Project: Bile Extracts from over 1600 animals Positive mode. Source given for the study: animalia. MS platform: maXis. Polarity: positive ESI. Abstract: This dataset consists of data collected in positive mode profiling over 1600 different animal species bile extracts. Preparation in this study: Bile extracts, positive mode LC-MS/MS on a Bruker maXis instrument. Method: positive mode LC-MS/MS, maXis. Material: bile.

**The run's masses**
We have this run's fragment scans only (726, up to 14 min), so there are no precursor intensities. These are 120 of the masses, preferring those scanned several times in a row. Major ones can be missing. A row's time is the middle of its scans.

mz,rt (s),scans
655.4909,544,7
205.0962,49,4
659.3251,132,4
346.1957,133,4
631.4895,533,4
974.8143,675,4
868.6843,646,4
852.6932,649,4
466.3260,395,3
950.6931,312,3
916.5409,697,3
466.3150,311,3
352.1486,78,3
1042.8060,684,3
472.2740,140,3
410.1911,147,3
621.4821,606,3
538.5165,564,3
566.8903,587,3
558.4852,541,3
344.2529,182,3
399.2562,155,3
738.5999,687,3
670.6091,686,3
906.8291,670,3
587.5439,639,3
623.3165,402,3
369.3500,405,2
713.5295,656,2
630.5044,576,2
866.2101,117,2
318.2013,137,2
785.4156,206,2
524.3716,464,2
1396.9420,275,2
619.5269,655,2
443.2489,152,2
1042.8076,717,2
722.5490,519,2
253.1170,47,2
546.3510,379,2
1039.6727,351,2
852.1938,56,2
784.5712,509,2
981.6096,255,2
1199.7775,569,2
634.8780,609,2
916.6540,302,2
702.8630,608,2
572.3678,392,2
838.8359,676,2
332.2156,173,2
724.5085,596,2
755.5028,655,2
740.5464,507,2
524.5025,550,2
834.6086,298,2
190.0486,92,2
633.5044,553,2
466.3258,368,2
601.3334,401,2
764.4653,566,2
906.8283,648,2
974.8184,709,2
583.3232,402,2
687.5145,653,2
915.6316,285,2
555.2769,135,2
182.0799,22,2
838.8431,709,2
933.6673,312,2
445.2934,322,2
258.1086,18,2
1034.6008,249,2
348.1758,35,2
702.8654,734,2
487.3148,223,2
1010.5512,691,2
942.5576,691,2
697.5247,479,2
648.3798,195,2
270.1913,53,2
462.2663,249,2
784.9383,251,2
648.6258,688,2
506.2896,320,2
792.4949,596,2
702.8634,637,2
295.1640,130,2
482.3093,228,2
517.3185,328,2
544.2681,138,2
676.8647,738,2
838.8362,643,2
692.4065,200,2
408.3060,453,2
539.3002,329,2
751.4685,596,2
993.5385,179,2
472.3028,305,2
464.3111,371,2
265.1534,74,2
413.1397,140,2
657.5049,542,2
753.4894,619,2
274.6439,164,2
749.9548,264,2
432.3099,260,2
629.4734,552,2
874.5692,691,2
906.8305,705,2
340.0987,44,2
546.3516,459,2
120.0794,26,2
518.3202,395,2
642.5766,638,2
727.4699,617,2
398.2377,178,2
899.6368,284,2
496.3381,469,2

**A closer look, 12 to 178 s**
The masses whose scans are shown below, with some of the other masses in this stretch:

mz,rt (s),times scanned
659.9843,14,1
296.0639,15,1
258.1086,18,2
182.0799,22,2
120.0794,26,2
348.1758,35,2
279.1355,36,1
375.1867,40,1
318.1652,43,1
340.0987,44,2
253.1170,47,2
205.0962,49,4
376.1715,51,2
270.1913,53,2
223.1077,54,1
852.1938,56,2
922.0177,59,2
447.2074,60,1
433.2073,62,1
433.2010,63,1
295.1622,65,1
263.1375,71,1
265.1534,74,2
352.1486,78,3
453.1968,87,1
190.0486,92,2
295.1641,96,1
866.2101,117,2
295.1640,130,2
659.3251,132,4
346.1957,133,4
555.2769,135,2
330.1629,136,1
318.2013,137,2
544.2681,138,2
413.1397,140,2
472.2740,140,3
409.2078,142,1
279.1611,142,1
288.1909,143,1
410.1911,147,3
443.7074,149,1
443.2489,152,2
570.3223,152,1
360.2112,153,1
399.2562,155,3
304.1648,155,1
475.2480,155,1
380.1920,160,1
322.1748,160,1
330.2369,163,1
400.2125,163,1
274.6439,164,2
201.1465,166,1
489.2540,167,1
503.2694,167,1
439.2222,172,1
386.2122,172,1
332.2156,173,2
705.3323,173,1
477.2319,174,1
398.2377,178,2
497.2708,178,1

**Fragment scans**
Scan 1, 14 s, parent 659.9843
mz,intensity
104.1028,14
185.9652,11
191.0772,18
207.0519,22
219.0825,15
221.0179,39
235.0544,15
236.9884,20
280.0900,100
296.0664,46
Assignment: Likely inorganic or metal-containing ion. This scan alone may not settle the call.

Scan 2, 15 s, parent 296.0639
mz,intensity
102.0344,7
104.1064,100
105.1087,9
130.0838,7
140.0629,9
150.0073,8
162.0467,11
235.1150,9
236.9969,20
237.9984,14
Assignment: [M+K]+ of C8H20NO6P, probably Glycero-3-phosphocholine, C[N+](C)(C)CCOP(=O)([O-])OCC(O)CO. Class: Glycerophospholipids. This scan alone may not settle the call.
Chance of each structure for C8H20NO6P [M+K]+: Glycero-3-phosphocholine, C[N+](C)(C)CCOP(=O)([O-])OCC(O)CO 88%; other 12%
Peaks: 104.1064: C5H14NO+ choline; 102.0344: C7H4N+

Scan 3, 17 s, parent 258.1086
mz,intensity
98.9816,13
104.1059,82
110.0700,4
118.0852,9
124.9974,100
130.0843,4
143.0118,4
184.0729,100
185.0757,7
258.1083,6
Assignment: Comes out with scan 2, and the two masses fit one molecule, C8H20NO6P, as [M+K]+ there and [M+H]+ here. The ion is then C8H21NO6P+.
Peaks: 258.1083: C8H21NO6P+ precursor; 184.0729: C5H15NO4P+; 130.0843: C6H12NO2+; 118.0852: C5H12NO2+; 104.1059: C5H14NO+

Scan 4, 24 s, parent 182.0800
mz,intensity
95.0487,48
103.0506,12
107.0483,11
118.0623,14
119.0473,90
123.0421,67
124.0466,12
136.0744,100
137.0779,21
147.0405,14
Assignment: Likely formula C9H11NO3 ([M+H]+, ion C9H12NO3+). This scan alone may not settle the call.
Chance of each structure for C9H11NO3 [M+H]+: Tyrosine, NC(Cc1ccc(O)cc1)C(=O)O 25%; o-Tyrosine, NC(Cc1ccccc1O)C(=O)O 6%; 3-Hydroxyphenylalanine, NC(Cc1cccc(O)c1)C(=O)O 3%; other 66%
Peaks: 136.0744: C8H10NO+; 119.0473: C8H7O+; 107.0483: C7H7O+; 95.0487: C6H7O+

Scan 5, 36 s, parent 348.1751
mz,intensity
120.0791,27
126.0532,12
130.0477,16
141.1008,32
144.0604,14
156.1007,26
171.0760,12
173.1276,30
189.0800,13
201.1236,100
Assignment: Tentative composition C14H26N3O7+.
Peaks: 201.1236: C9H17N2O3+; 173.1276: C8H17N2O2+; 171.0760: C7H11N2O3+; 156.1007: C8H14NO2+; 141.1008: C7H13N2O+; 126.0532: C6H8NO2+; 120.0791: C8H10N+

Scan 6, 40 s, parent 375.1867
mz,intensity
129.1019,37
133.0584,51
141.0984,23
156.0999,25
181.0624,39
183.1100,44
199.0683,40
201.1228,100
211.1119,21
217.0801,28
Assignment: No confident formula. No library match.

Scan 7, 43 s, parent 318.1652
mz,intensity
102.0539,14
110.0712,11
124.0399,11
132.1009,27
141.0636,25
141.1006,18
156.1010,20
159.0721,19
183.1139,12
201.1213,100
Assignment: Likely formula C13H23N3O6 ([M+H]+, ion C13H24N3O6+).
Chance of each structure for C13H23N3O6 [M+H]+: Ala-Asp-Ile, CCC(C)C(NC(=O)C(CC(=O)O)NC(=O)C(C)N)C(=O)O 8%; Ala-Asp-Leu, CC(C)CC(NC(=O)C(CC(=O)O)NC(=O)C(C)N)C(=O)O 3%; other 89%
Peaks: 201.1213: C9H17N2O3+; 156.1010: C8H14NO2+; 141.1006: C7H13N2O+; 132.1009: C6H14NO2+; 124.0399: C6H6NO2+; 110.0712: C5H8N3+; 102.0539: C4H8NO2+

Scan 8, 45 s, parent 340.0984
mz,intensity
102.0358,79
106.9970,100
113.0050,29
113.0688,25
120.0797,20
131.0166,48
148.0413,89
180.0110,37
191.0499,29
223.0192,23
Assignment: Tentative formulas, best first: C11H22N3O5S2+ 0.08. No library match.

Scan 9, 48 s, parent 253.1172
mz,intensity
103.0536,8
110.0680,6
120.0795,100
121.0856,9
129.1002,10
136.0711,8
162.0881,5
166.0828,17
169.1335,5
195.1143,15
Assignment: Likely formula C12H16N2O4 ([M+H]+, ion C12H17N2O4+). Class: Carboxylic acids and derivatives.
Peaks: 169.1335: C9H17N2O+; 120.0795: C8H10N+; 103.0536: C8H7+

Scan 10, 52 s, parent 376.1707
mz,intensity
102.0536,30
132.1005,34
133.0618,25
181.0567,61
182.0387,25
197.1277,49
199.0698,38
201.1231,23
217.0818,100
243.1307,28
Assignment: Tentative composition C15H26N3O8+.
Chance of each structure for C15H25N3O8 [M+H]+: Asp-Glu-Leu, CC(C)CC(NC(=O)C(CCC(=O)O)NC(=O)C(N)CC(=O)O)C(=O)O 16%; Glu-Asp-Leu, CC(C)CC(NC(=O)C(CC(=O)O)NC(=O)C(N)CCC(=O)O)C(=O)O 10%; Asp-Glu-Ile, CCC(C)C(NC(=O)C(CCC(=O)O)NC(=O)C(N)CC(=O)O)C(=O)O 7%; other 67%
Peaks: 243.1307: C11H19N2O4+; 217.0818: C8H13N2O5+; 201.1231: C9H17N2O3+; 199.0698: C8H11N2O4+; 197.1277: C10H17N2O2+; 182.0387: C3H8N3O6+; 132.1005: C6H14NO2+; 102.0536: C4H8NO2+

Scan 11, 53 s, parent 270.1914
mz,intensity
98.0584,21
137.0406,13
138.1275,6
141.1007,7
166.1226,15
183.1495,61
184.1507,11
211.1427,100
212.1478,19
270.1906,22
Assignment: Tentatively cyclo(L-Leu-Arg), CC(C)CC1NC(=O)C(CCCNC(=N)N)NC1=O or a related isomer (C12H23N5O2, [M+H]+). Class: Carboxylic acids and derivatives.
Peaks: 270.1906: C12H24N5O2+ precursor; 211.1427: C11H19N2O2+; 183.1495: C10H19N2O+; 166.1226: C10H16NO+; 141.1007: C7H13N2O+; 138.1275: C9H16N+

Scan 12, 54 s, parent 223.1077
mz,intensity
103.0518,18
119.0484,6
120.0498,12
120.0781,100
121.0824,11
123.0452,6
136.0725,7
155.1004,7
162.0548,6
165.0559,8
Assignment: Likely formula C11H14N2O3 ([M+H]+, ion C11H15N2O3+). Class: Carboxylic acids and derivatives.
Chance of each structure for C11H14N2O3 [M+H]+: Glycyl-phenylalanine, NCC(=O)NC(Cc1ccccc1)C(=O)O 14%; other 86%
Peaks: 162.0548: C9H8NO2+; 119.0484: C8H7O+

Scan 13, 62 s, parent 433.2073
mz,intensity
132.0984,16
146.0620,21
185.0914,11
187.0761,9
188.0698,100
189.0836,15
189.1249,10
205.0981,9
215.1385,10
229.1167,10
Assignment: Likely formula C21H28N4O6 ([M+H]+, ion C21H29N4O6+). This scan alone may not settle the call.
Peaks: 229.1167: C10H17N2O4+; 215.1385: C10H19N2O3+; 188.0698: C11H10NO2+; 185.0914: C8H13N2O3+

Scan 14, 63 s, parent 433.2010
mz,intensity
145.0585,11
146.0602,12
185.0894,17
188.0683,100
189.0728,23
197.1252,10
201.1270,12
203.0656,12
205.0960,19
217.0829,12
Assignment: No confident formula. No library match.

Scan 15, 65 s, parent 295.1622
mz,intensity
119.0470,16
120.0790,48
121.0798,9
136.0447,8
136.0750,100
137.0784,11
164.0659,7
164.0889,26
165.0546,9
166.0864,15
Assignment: Tentatively H-Tyr-Leu-OH, CC(C)CC(NC(=O)C(N)Cc1ccc(O)cc1)C(=O)O or a related isomer (C15H22N2O4, [M+H]+). Class: Carboxylic acids and derivatives. This scan alone may not settle the call.
Peaks: 166.0864: C9H12NO2+; 165.0546: C9H9O3+; 136.0750: C8H10NO+; 120.0790: C8H10N+

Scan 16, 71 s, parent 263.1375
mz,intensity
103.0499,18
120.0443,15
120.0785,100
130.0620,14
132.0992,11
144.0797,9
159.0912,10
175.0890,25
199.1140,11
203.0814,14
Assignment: Tentative composition C14H19N2O3+.
Peaks: 203.0814: C11H11N2O2+; 159.0912: C10H11N2+; 144.0797: C10H10N+; 120.0443: C7H6NO+; 103.0499: C3H7N2O2+

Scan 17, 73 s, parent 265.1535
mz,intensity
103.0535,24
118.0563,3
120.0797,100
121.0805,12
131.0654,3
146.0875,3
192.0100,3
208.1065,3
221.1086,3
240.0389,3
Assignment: Tentatively Phenylalanylvaline, CC(C)C(NC(=O)C(N)Cc1ccccc1)C(=O)O or a related isomer (C14H20N2O3, [M+H]+). This scan alone may not settle the call.
Chance of each structure for C14H20N2O3 [M+H]+: Phenylalanylvaline, CC(C)C(NC(=O)C(N)Cc1ccccc1)C(=O)O 13%; other 87%
Peaks: 120.0797: C8H10N+; 103.0535: C8H7+

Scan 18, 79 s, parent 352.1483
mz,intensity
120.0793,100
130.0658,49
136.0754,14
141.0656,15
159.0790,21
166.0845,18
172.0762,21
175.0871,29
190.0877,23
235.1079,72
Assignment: Likely formula C16H21N3O6 ([M+H]+, ion C16H22N3O6+).
Chance of each structure for C16H21N3O6 [M+H]+: Asp-Phe-Ala, CC(NC(=O)C(Cc1ccccc1)NC(=O)C(N)CC(=O)O)C(=O)O 28%; Phe-Asp-Ala, CC(NC(=O)C(CC(=O)O)NC(=O)C(N)Cc1ccccc1)C(=O)O 4%; other 68%
Peaks: 235.1079: C12H15N2O3+; 166.0845: C9H12NO2+; 159.0790: C11H11O+; 141.0656: C6H9N2O2+; 136.0754: C8H10NO+; 120.0793: C8H10N+

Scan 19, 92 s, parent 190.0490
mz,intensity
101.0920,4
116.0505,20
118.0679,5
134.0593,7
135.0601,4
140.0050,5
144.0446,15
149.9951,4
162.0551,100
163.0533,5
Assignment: Likely formula C10H7NO3 ([M+H]+, ion C10H8NO3+). This scan alone may not settle the call.
Chance of each structure for C10H7NO3 [M+H]+: Kynurenic acid, O=C(O)c1cc(=O)c2ccccc2[nH]1 25%; 8-hydroxy-2-quinolinecarboxylic acid, O=C(O)c1ccc2cccc(O)c2n1 7%; other 68%
Peaks: 162.0551: C9H8NO2+; 144.0446: C9H6NO+; 134.0593: C8H8NO+

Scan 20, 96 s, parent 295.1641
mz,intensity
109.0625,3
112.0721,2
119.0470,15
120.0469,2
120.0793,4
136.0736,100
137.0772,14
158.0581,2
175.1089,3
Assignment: Composition C15H23N2O4+; not identified further. This scan alone may not settle the call.

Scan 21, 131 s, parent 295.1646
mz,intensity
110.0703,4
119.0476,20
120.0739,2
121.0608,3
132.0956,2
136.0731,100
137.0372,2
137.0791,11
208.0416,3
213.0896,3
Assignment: [M+H]+ of C15H22N2O4: H-Tyr-Leu-OH, CC(C)CC(NC(=O)C(N)Cc1ccc(O)cc1)C(=O)O, or an isomer much like it.
Chance of each structure for C15H22N2O4 [M+H]+: H-Tyr-Leu-OH, CC(C)CC(NC(=O)C(N)Cc1ccc(O)cc1)C(=O)O 39%; H-Tyr-Ile-OH, CCC(C)C(NC(=O)C(N)Cc1ccc(O)cc1)C(=O)O 9%; other 52%
Peaks: 119.0476: C8H7O+

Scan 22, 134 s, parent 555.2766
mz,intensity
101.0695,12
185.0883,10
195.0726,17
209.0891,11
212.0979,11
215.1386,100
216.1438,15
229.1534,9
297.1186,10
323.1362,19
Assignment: By mass alone: 101.0695 C4H9N2O+. No confident formula. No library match.

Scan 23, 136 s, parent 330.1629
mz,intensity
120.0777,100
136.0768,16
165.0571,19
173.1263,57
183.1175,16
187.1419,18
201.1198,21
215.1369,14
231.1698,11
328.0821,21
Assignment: Neutral losses: C5H7NO3 to 201.1198. No confident formula. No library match.

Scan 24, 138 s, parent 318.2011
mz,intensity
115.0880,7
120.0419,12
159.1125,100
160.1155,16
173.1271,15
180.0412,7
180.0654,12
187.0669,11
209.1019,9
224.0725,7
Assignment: Likely formula C14H27N3O5 ([M+H]+, ion C14H28N3O5+). Class: Carboxylic acids and derivatives.
Chance of each structure for C14H27N3O5 [M+H]+: Ser-Val-Leu, CC(C)CC(NC(=O)C(NC(=O)C(N)CO)C(C)C)C(=O)O 15%; Ser-Val-Ile, CCC(C)C(NC(=O)C(NC(=O)C(N)CO)C(C)C)C(=O)O 7%; other 78%
Peaks: 173.1271: C8H17N2O2+; 159.1125: C7H15N2O2+

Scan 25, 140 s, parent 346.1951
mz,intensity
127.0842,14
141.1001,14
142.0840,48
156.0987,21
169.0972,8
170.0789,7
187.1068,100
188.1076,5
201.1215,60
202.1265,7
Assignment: Likely formula C15H27N3O6 ([M+H]+, ion C15H28N3O6+).
Peaks: 201.1215: C9H17N2O3+; 187.1068: C8H15N2O3+; 170.0789: C8H12NO3+; 169.0972: C8H13N2O2+

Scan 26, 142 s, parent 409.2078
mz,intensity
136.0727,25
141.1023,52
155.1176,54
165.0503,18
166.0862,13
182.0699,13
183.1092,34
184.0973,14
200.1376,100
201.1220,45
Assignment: By mass alone: 141.1023 C7H13N2O+. No confident formula. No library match.

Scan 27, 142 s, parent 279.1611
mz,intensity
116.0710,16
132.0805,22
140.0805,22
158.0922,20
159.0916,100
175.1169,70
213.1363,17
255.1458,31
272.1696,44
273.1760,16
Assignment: By mass alone: 132.0805 C9H10N+. No confident formula. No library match.

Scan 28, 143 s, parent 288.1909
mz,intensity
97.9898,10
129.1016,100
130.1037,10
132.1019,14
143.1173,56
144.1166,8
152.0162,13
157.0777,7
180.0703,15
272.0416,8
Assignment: Likely formula C13H25N3O4 ([M+H]+, ion C13H26N3O4+). Class: Carboxylic acids and derivatives.
Chance of each structure for C13H25N3O4 [M+H]+: Val-Gly-Ile, CCC(C)C(NC(=O)CNC(=O)C(N)C(C)C)C(=O)O 10%; Gly-Val-Ile, CCC(C)C(NC(=O)C(NC(=O)CN)C(C)C)C(=O)O 6%; Gly-Ile-Val, CCC(C)C(NC(=O)CN)C(=O)NC(C(=O)O)C(C)C 5%; other 79%
Peaks: 143.1173: C7H15N2O+; 132.1019: C6H14NO2+; 129.1016: C6H13N2O+

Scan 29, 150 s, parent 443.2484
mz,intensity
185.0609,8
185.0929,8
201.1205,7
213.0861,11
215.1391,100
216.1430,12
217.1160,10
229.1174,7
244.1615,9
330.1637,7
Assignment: Tentative composition C20H35N4O7+.
Peaks: 330.1637: C14H24N3O6+; 229.1174: C10H17N2O4+; 217.1160: C9H17N2O4+; 215.1391: C10H19N2O3+; 213.0861: C9H13N2O4+

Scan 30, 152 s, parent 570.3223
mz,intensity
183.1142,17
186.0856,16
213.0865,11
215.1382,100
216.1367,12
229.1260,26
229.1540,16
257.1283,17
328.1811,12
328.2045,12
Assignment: Tentative composition C25H44N7O8+. This scan alone may not settle the call.
Peaks: 328.1811: C10H26N5O7+; 257.1283: C15H17N2O2+; 229.1540: C11H21N2O3+; 216.1367: C14H18NO+; 215.1382: C10H19N2O3+; 186.0856: C7H12N3O3+

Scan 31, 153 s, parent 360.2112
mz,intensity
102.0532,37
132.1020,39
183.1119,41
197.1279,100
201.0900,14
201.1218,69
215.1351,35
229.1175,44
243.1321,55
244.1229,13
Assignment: Likely formula C16H29N3O6 ([M+H]+, ion C16H30N3O6+).
Chance of each structure for C16H29N3O6 [M+H]+: Val-Glu-Leu, CC(C)CC(NC(=O)C(CCC(=O)O)NC(=O)C(N)C(C)C)C(=O)O 6%; Glu-Val-Leu, CC(C)CC(NC(=O)C(NC(=O)C(N)CCC(=O)O)C(C)C)C(=O)O 6%; Val-Glu-Ile, CCC(C)C(NC(=O)C(CCC(=O)O)NC(=O)C(N)C(C)C)C(=O)O 4%; Ile-Glu-Val, CCC(C)C(N)C(=O)NC(CCC(=O)O)C(=O)NC(C(=O)O)C(C)C 4%; Leu-Glu-Val, CC(C)CC(N)C(=O)NC(CCC(=O)O)C(=O)NC(C(=O)O)C(C)C 3%; other 77%
Peaks: 243.1321: C11H19N2O4+; 229.1175: C10H17N2O4+; 201.1218: C9H17N2O3+; 201.0900: C13H13O2+; 197.1279: C10H17N2O2+; 183.1119: C9H15N2O2+; 132.1020: C6H14NO2+; 102.0532: C4H8NO2+

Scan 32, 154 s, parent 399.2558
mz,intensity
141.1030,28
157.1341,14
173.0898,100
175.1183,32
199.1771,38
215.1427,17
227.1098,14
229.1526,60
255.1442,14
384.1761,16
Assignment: No confident formula. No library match.

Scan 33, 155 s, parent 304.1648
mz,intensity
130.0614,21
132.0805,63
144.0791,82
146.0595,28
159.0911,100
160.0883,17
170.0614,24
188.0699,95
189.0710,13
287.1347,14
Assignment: Tentatively tryptophylvaline, CC(C)C(NC(=O)C(N)Cc1c[nH]c2ccccc12)C(=O)O or a related isomer (C16H21N3O3, [M+H]+). Class: Carboxylic acids and derivatives.
Peaks: 188.0699: C11H10NO2+; 159.0911: C10H11N2+; 146.0595: C9H8NO+; 144.0791: C10H10N+; 132.0805: C9H10N+

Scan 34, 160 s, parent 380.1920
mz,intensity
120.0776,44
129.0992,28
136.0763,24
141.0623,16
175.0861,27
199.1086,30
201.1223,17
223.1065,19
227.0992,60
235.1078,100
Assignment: No confident formula. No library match.

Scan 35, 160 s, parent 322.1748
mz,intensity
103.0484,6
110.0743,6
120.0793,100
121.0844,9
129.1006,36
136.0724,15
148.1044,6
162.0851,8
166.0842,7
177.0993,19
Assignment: Likely formula C16H23N3O4 ([M+H]+, ion C16H24N3O4+). Class: Carboxylic acids and derivatives.
Peaks: 166.0842: C9H12NO2+; 129.1006: C6H13N2O+; 120.0793: C8H10N+; 103.0484: C3H7N2O2+

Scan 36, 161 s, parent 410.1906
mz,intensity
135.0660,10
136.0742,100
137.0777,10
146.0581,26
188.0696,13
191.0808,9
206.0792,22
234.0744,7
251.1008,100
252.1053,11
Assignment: Likely formula C19H27N3O7 ([M+H]+, ion C19H28N3O7+). Class: Polypeptides.
Chance of each structure for C19H27N3O7 [M+H]+: Asp-Tyr-Ile, CCC(C)C(NC(=O)C(Cc1ccc(O)cc1)NC(=O)C(N)CC(=O)O)C(=O)O 10%; Asp-Tyr-Leu, CC(C)CC(NC(=O)C(Cc1ccc(O)cc1)NC(=O)C(N)CC(=O)O)C(=O)O 9%; other 81%
Peaks: 251.1008: C12H15N2O4+; 234.0744: C12H12NO4+; 206.0792: C11H12NO3+; 191.0808: C10H11N2O2+; 188.0696: C11H10NO2+; 146.0581: C9H8NO+; 136.0742: C8H10NO+

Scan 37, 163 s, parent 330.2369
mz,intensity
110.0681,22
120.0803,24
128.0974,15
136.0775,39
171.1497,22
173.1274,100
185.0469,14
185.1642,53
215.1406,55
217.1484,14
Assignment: Likely formula C16H31N3O4 ([M+H]+, ion C16H32N3O4+). This scan alone may not settle the call.
Chance of each structure for C16H31N3O4 [M+H]+: Val-Val-Ile, CCC(C)C(NC(=O)C(NC(=O)C(N)C(C)C)C(C)C)C(=O)O 29%; COC(=O)C(NC(=O)C(NC(=O)C(N)C(C)C)C(C)C)C(C)C 8%; other 63%
Peaks: 185.1642: C10H21N2O+; 173.1274: C8H17N2O2+; 120.0803: C8H10N+

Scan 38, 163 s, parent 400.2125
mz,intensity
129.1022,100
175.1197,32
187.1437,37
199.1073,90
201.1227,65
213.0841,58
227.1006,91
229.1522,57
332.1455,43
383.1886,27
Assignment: By mass alone: 129.1022 C6H13N2O+. No confident formula. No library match.

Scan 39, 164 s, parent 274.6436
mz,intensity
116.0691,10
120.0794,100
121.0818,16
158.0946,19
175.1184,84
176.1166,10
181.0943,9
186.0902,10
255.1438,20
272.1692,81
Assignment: No confident formula. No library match.

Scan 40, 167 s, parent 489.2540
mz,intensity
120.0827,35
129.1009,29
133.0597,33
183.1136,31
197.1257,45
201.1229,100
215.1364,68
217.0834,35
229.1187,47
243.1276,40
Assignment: No confident formula. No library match.

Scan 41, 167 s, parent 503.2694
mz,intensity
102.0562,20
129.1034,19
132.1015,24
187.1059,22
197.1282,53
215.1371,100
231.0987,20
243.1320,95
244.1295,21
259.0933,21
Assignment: Tentative composition C22H39N4O9+.
Chance of each structure for C22H38N4O9 [M+H]+: CC(C)CC(N)C(=O)NC(CCC(=O)O)C(=O)NC(CCC(=O)O)C(=O)NC(CC(C)C)C(=O)O 15%; other 85%
Peaks: 243.1320: C11H19N2O4+; 215.1371: C10H19N2O3+; 197.1282: C10H17N2O2+; 187.1059: C8H15N2O3+; 132.1015: C6H14NO2+

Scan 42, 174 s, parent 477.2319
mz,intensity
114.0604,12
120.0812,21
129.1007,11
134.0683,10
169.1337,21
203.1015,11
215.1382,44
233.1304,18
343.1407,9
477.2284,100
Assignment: By mass alone: 169.1337 C9H17N2O+, 120.0812 C8H10N+. No confident formula. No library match.

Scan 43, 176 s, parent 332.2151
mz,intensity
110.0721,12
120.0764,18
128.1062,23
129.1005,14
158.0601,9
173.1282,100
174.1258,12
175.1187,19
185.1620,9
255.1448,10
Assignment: Tentative composition C15H30N3O5+. This scan alone may not settle the call.
Chance of each structure for C15H29N3O5 [M+H]+: Thr-Val-Ile, CCC(C)C(NC(=O)C(NC(=O)C(N)C(C)O)C(C)C)C(=O)O 15%; Thr-Val-Leu, CC(C)CC(NC(=O)C(NC(=O)C(N)C(C)O)C(C)C)C(=O)O 7%; Ser-Ile-Ile, CCC(C)C(NC(=O)C(NC(=O)C(N)CO)C(C)CC)C(=O)O 3%; other 75%
Peaks: 174.1258: C12H16N+; 173.1282: C8H17N2O2+; 158.0601: C10H8NO+; 129.1005: C6H13N2O+; 128.1062: C7H14NO+; 120.0764: C3H10N3O2+

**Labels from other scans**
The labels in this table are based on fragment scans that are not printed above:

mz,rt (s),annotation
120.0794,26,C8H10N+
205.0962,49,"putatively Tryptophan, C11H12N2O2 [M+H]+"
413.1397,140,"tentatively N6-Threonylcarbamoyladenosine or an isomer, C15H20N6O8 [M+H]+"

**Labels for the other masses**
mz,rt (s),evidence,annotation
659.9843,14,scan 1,probably an inorganic or metal-containing ion
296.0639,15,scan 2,"likely Glycero-3-phosphocholine, C8H20NO6P [M+K]+"
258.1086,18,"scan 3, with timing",probably [M+H]+ of the molecule that gives 296.0639 (likely Glycero-3-phosphocholine)
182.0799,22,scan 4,probably C9H11NO3 [M+H]+
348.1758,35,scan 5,tentatively C14H26N3O7+
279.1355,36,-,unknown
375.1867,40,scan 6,unknown
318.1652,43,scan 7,probably C13H23N3O6 [M+H]+
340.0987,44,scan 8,unknown
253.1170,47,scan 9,probably C12H16N2O4 [M+H]+
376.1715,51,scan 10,tentatively C15H26N3O8+
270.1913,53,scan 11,"tentatively cyclo(L-Leu-Arg) or an isomer, C12H23N5O2 [M+H]+"
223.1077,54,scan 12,probably C11H14N2O3 [M+H]+
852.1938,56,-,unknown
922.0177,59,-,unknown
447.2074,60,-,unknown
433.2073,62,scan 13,probably C21H28N4O6 [M+H]+
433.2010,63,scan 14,unknown
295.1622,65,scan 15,"tentatively H-Tyr-Leu-OH or an isomer, C15H22N2O4 [M+H]+"
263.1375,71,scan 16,tentatively C14H19N2O3+
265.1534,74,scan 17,"tentatively Phenylalanylvaline or an isomer, C14H20N2O3 [M+H]+"
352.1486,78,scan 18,probably C16H21N3O6 [M+H]+
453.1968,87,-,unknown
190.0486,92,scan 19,probably C10H7NO3 [M+H]+
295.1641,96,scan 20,probably C15H23N2O4+
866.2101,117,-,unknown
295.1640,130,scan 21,"H-Tyr-Leu-OH or an isomer, C15H22N2O4 [M+H]+"
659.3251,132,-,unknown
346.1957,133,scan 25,probably C15H27N3O6 [M+H]+
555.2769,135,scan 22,unknown
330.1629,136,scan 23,unknown
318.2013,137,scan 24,probably C14H27N3O5 [M+H]+
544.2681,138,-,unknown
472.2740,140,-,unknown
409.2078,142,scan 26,unknown
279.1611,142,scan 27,unknown
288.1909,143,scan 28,probably C13H25N3O4 [M+H]+
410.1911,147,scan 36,probably C19H27N3O7 [M+H]+
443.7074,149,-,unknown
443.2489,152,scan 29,tentatively C20H35N4O7+
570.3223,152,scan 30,tentatively C25H44N7O8+
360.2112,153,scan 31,probably C16H29N3O6 [M+H]+
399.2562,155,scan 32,unknown
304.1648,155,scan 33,"tentatively tryptophylvaline or an isomer, C16H21N3O3 [M+H]+"
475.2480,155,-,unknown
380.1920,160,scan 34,unknown
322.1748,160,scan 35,probably C16H23N3O4 [M+H]+
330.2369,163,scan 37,probably C16H31N3O4 [M+H]+
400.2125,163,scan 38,unknown
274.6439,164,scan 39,unknown
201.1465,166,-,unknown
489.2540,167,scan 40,unknown
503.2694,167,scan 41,tentatively C22H39N4O9+
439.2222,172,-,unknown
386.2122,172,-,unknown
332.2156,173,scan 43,tentatively C15H30N3O5+
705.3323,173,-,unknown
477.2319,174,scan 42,unknown
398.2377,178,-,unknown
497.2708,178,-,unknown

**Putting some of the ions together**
- At 15 s, 2 masses probably come from one molecule, likely Glycero-3-phosphocholine (C8H20NO6P): 296.0639 [M+K]+ and 258.1086 [M+H]+.